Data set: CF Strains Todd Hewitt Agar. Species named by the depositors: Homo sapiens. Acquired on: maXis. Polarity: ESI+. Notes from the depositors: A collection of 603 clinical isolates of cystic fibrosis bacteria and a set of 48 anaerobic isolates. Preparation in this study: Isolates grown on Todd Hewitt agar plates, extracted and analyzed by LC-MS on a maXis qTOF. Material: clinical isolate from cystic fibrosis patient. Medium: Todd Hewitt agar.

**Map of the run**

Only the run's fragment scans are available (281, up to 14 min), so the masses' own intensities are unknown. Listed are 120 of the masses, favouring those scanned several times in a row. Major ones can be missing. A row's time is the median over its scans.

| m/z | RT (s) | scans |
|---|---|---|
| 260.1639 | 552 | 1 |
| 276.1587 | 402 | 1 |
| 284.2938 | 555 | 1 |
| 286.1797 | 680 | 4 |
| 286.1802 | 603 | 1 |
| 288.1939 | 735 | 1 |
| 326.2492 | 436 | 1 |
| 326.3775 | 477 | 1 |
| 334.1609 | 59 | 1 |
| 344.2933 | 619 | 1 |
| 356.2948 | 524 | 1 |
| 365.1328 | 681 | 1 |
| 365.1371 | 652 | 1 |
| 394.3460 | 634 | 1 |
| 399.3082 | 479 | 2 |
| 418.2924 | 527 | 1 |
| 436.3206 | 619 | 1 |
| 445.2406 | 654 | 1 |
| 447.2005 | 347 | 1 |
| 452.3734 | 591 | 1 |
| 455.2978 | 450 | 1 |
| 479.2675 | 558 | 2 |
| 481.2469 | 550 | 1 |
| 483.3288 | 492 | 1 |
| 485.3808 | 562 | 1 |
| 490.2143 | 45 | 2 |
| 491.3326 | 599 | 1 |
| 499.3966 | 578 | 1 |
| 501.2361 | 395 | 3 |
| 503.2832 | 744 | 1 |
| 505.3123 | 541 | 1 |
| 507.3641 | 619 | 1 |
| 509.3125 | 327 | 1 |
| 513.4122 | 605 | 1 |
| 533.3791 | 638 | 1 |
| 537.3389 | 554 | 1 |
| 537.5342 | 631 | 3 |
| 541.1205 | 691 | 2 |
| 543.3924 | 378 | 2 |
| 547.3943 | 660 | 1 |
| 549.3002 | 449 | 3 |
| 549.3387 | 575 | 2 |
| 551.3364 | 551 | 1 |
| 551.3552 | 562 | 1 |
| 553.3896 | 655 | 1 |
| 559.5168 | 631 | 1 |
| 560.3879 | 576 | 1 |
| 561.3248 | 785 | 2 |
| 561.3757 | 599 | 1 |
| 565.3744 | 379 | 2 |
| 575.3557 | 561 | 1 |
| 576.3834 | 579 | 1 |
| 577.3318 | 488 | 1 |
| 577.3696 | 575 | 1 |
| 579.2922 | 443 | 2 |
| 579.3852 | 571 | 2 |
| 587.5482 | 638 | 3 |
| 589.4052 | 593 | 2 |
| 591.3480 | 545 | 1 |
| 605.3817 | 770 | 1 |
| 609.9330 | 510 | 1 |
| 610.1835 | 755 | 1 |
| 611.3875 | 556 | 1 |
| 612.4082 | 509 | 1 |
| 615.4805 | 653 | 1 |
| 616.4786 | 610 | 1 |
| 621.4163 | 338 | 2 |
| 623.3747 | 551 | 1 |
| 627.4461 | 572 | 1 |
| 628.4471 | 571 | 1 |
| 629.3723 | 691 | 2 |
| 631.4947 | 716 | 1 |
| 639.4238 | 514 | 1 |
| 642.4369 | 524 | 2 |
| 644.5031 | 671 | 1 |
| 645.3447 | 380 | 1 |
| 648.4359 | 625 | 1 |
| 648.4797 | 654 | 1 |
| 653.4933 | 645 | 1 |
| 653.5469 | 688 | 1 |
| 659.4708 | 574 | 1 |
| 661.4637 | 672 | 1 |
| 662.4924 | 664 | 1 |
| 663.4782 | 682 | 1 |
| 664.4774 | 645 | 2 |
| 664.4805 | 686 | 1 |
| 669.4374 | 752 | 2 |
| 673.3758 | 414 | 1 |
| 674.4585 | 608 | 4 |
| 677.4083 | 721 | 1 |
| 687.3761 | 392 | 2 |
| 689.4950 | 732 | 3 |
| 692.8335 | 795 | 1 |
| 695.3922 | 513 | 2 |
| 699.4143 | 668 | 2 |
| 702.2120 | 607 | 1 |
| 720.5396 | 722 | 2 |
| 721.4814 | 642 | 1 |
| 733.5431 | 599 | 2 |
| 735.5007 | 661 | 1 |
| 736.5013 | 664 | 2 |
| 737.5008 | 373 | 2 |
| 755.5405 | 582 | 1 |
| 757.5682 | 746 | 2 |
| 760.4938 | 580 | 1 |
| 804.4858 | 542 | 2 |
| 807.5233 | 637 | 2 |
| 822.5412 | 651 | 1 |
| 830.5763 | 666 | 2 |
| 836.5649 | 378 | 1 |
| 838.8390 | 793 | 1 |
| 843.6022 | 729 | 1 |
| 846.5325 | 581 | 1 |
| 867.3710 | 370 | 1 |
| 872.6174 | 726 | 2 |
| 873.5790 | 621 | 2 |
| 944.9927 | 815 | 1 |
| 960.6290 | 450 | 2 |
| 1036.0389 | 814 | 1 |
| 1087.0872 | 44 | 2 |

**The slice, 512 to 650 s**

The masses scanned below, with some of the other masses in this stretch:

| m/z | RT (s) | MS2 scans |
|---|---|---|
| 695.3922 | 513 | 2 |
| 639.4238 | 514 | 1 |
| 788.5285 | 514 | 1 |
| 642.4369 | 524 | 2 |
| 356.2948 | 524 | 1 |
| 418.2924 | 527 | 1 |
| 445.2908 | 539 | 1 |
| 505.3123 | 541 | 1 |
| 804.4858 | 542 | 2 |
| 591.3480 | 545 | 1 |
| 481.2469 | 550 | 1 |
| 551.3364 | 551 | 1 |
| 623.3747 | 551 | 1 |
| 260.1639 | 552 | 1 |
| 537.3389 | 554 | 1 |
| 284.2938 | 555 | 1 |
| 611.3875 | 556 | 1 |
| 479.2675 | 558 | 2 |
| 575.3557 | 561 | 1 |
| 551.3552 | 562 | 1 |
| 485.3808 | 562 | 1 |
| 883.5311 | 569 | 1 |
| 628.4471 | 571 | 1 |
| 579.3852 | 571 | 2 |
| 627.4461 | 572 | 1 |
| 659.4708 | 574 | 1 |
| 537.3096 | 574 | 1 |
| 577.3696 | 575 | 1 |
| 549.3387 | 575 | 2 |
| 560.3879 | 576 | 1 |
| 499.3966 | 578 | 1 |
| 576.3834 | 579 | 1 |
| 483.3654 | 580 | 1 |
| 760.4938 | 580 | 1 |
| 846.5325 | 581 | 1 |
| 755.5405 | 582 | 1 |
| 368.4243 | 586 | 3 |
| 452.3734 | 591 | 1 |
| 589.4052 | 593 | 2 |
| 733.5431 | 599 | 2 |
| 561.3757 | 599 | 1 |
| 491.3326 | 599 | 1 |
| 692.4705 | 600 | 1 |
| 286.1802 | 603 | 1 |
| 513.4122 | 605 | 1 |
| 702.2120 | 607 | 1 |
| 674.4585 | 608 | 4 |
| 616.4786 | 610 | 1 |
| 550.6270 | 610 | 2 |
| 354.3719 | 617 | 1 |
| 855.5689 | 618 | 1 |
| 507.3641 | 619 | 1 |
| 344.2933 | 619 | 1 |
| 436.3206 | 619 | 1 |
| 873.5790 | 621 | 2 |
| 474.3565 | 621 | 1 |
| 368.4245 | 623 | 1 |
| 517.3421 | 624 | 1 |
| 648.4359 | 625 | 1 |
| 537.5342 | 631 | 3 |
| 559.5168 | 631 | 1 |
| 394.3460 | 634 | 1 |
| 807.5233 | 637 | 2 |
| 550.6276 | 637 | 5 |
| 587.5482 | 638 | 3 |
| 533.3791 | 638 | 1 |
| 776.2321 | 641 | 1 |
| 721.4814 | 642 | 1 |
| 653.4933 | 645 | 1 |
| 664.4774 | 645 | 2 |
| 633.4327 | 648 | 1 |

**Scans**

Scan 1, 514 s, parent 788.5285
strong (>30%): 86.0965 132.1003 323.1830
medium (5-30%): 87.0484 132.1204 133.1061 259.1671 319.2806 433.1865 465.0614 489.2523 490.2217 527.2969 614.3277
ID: Best ion formula, uncertain: C45H74NO10+. Confidence 0.54.
Peak assignments: 527.2969 = C31H43O7+; 433.1865 = C23H29O8+; 323.1830 = C18H27O5+; 319.2806 = C18H39O4+; 259.1671 = C17H23O2+; 132.1003 = C6H14NO2+; 86.0965 = C5H12N+

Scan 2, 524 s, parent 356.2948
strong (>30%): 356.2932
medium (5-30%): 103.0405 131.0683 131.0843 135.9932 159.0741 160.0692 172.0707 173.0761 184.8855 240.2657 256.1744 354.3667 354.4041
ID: Best ion formula, uncertain: C24H38NO+. This scan alone may not settle the call. Some main peaks are unassigned, so the spectrum may be mixed.

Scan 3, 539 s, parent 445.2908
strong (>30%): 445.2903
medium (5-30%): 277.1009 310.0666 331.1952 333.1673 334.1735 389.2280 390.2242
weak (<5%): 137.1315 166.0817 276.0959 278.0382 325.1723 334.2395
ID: Best ion formula, uncertain: C25H42NaO5+. Another ion of the same compound would help confirm this.

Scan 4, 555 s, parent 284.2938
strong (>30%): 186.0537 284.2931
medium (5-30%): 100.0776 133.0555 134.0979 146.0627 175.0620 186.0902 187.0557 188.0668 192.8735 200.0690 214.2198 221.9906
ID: Best ion formula, uncertain: C18H38NO+. This scan alone may not settle the call. Some main peaks are unassigned, so the spectrum may be mixed.

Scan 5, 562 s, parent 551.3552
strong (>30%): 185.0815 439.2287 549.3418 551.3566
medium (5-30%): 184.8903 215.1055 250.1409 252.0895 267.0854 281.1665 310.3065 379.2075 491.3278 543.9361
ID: Best ion formula, uncertain: C29H52NaO8+. This scan alone may not settle the call.

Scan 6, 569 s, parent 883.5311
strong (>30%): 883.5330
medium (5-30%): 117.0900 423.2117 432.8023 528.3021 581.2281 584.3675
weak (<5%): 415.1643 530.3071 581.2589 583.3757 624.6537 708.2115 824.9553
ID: A weak lead: PI 36:3, C45H81O13P, [M+Na]+. Another ion of the same compound would help confirm this. Confidence 0.50.
Peak assignments: 883.5330 = C45H81NaO13P+ (precursor); 581.2281 = C23H43NaO13P+; 117.0900 = C6H13O2+

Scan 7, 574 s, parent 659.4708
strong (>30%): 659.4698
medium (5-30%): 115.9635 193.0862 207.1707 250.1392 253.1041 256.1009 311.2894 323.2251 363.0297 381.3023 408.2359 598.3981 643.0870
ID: Best ion formula, uncertain: C34H68NaO10+. Another ion of the same compound would help confirm this.

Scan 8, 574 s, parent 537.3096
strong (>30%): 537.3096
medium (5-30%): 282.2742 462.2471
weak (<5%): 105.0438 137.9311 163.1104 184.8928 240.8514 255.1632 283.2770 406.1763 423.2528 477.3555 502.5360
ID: Best ion formula, uncertain: C31H47NaO4P+. Another ion of the same compound would help confirm this.

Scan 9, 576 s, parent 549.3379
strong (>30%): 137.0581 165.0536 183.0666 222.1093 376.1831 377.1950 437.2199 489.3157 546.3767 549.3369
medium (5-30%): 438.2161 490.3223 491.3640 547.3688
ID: Losses from the precursor: C2H4O2 to 489.3157. No formula scored well. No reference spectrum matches.

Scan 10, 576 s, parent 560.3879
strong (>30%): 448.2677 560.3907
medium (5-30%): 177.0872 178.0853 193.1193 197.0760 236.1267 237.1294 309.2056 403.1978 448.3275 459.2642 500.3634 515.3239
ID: Best ion formula, uncertain: C31H55NNaO6+. This scan alone may not settle the call. Confidence 0.56.
Peak assignments: 560.3907 = C31H55NNaO6+ (precursor); 448.2677 = C23H39NNaO6+; 309.2056 = C18H29O4+; 193.1193 = C10H18NaO2+; 178.0853 = C10H12NO2+; 177.0872 = C9H14NaO2+

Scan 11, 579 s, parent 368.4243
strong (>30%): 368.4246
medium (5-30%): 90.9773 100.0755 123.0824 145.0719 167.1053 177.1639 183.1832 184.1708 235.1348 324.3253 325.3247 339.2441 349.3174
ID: Best ion formula, uncertain: C25H54N+.

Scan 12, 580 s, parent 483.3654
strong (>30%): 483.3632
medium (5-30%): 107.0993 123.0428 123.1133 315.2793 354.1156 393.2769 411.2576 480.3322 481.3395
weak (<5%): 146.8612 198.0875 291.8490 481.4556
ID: Best ion formula, uncertain: C26H52NaO6+. Another ion of the same compound would help confirm this.

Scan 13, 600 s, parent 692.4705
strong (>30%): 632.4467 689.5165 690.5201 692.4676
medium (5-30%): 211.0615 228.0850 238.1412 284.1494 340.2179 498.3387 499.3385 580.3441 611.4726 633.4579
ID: Losses from the precursor: C2H4O2 to 632.4467. No formula scored well. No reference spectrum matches.

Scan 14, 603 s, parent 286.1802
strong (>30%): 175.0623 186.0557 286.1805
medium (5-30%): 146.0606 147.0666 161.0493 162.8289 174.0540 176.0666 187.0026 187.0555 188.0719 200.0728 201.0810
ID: Likely formula C18H23NO2 ([M+H]+, ion C18H24NO2+). This scan alone may not settle the call. Confidence 0.73.
Peak assignments: 286.1805 = C18H24NO2+ (precursor); 186.0557 = C11H8NO2+; 174.0540 = C10H8NO2+; 146.0606 = C9H8NO+
Chance of each structure for C18H23NO2 [M+H]+: 1-hydroxy-2-(non-1-en-1-yl)quinolin-4-one, CCCCCCCC=Cc1cc(=O)c2ccccc2n1O, p=12%; something else, p=88%

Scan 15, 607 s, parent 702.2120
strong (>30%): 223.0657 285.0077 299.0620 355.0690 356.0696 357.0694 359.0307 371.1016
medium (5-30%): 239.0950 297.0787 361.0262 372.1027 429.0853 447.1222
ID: Likely siloxane background ion. Confidence 0.95.

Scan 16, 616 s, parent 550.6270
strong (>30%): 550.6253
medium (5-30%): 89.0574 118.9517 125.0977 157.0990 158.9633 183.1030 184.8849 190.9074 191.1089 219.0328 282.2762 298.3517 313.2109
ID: Best ion formula, uncertain: C38H80N+. This scan alone may not settle the call. Some main peaks are unassigned, so the spectrum may be mixed.

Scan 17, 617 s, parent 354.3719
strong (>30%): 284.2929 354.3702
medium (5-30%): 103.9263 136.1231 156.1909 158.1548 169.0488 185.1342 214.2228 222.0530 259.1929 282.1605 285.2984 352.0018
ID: Likely formula C23H47NO ([M+H]+, ion C23H48NO+).

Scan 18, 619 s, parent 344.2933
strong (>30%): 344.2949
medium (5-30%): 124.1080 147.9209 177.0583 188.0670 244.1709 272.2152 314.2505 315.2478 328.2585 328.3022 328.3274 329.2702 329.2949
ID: Best ion formula, uncertain: C23H38NO+. This scan alone may not settle the call.

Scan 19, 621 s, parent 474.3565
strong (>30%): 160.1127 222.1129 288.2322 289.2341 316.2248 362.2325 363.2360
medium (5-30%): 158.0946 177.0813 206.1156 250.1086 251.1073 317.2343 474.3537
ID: Best ion formula, uncertain: C29H48NO4+. Confidence 0.81. Likely class: Piperidines.
Peak assignments: 474.3537 = C29H48NO4+ (precursor); 362.2325 = C21H32NO4+; 316.2248 = C20H30NO2+; 289.2341 = C16H33O4+; 288.2322 = C19H30NO+; 251.1073 = C17H15O2+; 250.1086 = C13H16NO4+; 222.1129 = C12H16NO3+; 206.1156 = C12H16NO2+; 160.1127 = C11H14N+; 158.0946 = C11H12N+

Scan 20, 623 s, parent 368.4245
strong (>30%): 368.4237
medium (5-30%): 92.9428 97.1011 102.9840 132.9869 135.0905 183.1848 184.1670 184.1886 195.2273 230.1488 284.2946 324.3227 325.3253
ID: Ion formula C25H54N+; adduct and structure open. This scan alone may not settle the call.

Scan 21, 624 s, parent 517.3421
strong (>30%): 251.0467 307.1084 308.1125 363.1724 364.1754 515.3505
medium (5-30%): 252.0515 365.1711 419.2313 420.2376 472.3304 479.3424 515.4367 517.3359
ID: Likely formula C31H49O4P ([M+H]+, ion C31H50O4P+). Confidence 0.87. Likely class: Organic phosphoric acids and derivatives. This scan alone may not settle the call.
Peak assignments: 419.2313 = C24H36O4P+; 363.1724 = C20H28O4P+; 307.1084 = C16H20O4P+
Chance of each structure for C31H49O4P [M+H]+: CC(C)OP(=O)(Oc1ccc(C(C)(C)C)cc1C(C)(C)C)Oc1ccc(C(C)(C)C)cc1C(C)(C)C (in silico), p=11%; CCCOP(=O)(Oc1ccc(C(C)(C)C)cc1C(C)(C)C)Oc1ccc(C(C)(C)C)cc1C(C)(C)C (in silico), p=5%; something else, p=84%

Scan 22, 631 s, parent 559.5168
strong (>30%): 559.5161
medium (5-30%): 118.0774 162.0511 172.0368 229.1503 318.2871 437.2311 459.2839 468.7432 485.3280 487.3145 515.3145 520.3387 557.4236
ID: Ion formula C34H68N2NaO2+; adduct and structure open. Another ion of the same compound would help confirm this.

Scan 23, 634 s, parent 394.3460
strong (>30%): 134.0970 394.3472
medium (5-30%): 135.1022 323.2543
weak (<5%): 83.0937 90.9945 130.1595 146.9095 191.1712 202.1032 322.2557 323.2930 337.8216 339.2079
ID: Tentatively DODPA, CC(C)(C)CC(C)(C)c1ccc(Nc2ccc(C(C)(C)CC(C)(C)C)cc2)cc1 or a related isomer (C28H43N, [M+H]+). Confidence 0.57. Likely class: Benzene and substituted derivatives.
Peak assignments: 394.3472 = C28H44N+ (precursor); 134.0970 = C9H12N+; 130.1595 = C8H20N+
Chance of each structure for C28H43N [M+H]+: DODPA, CC(C)(C)CC(C)(C)c1ccc(Nc2ccc(C(C)(C)CC(C)(C)C)cc2)cc1, p=20%; something else, p=80%

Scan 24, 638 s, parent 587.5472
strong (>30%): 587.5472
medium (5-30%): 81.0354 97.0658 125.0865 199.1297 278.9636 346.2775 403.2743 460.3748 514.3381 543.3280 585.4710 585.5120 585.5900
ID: Best ion formula, uncertain: C36H72N2NaO2+. Another ion of the same compound would help confirm this.

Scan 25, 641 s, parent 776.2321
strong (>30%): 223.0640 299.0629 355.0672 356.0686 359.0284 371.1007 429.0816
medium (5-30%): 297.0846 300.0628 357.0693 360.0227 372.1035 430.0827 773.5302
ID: Likely siloxane background ion. This scan alone may not settle the call. Confidence 0.93.

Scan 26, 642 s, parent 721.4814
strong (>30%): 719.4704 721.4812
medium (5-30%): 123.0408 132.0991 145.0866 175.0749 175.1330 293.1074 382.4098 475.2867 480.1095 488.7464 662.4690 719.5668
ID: Best ion formula, uncertain: C39H71NaO8P+. Another ion of the same compound would help confirm this. Some main peaks are unassigned, so the spectrum may be mixed.

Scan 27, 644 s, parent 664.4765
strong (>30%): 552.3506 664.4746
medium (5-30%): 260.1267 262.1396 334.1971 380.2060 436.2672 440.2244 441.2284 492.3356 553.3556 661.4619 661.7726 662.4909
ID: No formula scored well. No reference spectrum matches.

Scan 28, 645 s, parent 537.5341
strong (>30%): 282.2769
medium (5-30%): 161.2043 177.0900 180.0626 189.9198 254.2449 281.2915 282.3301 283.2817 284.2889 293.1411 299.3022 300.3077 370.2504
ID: Best ion formula, uncertain: C34H69N2O2+. This scan alone may not settle the call. Confidence 0.80.
Peak assignments: 299.3022 = C18H39N2O+; 282.2769 = C18H36NO+; 254.2449 = C16H32NO+
Chance of each structure for C34H68N2O2 [M+H]+: N-[2-(hexadecanoylamino)ethyl]hexadecanamide, CCCCCCCCCCCCCCCC(=O)NCCNC(=O)CCCCCCCCCCCCCCC, p=22%; 2-hexyl-N-[2-(2-hexyldecanoylamino)ethyl]decanamide, CCCCCCCCC(CCCCCC)C(=O)NCCNC(=O)C(CCCCCC)CCCCCCCC, p=3%; something else, p=75%

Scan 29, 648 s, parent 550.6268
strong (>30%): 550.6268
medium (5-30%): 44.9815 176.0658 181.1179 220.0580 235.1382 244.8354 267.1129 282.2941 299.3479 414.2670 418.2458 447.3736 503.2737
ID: Best ion formula, uncertain: C38H80N+. This scan alone may not settle the call. Some main peaks are unassigned, so the spectrum may be mixed.

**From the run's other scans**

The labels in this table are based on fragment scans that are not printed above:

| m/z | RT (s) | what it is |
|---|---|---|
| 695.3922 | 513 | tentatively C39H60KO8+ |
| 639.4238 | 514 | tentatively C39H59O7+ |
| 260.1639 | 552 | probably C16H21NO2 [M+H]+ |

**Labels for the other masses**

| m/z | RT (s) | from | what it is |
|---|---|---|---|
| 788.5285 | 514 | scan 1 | tentatively C45H74NO10+ |
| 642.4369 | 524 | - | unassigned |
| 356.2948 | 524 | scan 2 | tentatively C24H38NO+ (the spectrum may be mixed) |
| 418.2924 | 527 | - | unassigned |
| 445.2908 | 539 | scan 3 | tentatively C25H42NaO5+ |
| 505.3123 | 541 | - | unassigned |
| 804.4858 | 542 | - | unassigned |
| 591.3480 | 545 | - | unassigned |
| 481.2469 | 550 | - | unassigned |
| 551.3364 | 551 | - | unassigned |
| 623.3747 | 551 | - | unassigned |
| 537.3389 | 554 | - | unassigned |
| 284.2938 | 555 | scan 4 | tentatively C18H38NO+ (the spectrum may be mixed) |
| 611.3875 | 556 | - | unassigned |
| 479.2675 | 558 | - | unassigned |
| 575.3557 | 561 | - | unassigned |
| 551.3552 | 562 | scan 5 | tentatively C29H52NaO8+ |
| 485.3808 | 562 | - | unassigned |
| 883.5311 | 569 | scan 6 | tentatively PI 36:3, C45H81O13P [M+Na]+ |
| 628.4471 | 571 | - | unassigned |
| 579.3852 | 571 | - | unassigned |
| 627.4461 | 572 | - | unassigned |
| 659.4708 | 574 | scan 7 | tentatively C34H68NaO10+ |
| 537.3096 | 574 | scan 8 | tentatively C31H47NaO4P+ |
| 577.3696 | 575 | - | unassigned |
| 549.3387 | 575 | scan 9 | unassigned |
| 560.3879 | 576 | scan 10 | tentatively C31H55NNaO6+ |
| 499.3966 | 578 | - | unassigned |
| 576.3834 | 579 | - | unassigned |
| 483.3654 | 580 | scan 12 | tentatively C26H52NaO6+ |
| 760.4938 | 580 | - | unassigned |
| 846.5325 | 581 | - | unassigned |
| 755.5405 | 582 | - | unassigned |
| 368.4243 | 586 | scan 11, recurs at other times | tentatively C25H54N+ (perhaps background, or a peak's tail) |
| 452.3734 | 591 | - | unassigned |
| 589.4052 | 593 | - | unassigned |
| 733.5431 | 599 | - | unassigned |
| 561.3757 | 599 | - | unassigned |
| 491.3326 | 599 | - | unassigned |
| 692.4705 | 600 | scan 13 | unassigned |
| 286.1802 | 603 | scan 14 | probably C18H23NO2 [M+H]+ |
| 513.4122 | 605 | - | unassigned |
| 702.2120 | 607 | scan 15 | probably a siloxane background ion |
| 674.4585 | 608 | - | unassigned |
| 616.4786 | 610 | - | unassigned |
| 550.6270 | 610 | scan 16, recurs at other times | tentatively C38H80N+ (the spectrum may be mixed) (perhaps background, or a peak's tail) |
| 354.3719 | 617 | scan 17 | probably C23H47NO [M+H]+ |
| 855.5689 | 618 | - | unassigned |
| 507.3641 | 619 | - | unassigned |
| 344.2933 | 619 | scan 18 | tentatively C23H38NO+ |
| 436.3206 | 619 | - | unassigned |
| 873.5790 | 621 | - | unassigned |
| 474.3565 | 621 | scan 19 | tentatively C29H48NO4+ |
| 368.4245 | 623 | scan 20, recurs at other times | probably C25H54N+ (perhaps background, or a peak's tail) |
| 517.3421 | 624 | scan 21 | probably C31H49O4P [M+H]+ |
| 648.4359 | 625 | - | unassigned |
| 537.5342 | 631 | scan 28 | tentatively C34H69N2O2+ |
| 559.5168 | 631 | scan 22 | probably C34H68N2NaO2+ |
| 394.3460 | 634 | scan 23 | tentatively DODPA or an isomer, C28H43N [M+H]+, usually a lab contaminant |
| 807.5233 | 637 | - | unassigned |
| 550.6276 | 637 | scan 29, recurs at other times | tentatively C38H80N+ (the spectrum may be mixed) (perhaps background, or a peak's tail) |
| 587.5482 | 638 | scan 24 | tentatively C36H72N2NaO2+ |
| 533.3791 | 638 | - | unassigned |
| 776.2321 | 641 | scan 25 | probably a siloxane background ion |
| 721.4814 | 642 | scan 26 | tentatively C39H71NaO8P+ (the spectrum may be mixed) |
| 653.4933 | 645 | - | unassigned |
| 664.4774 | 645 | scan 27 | unassigned |
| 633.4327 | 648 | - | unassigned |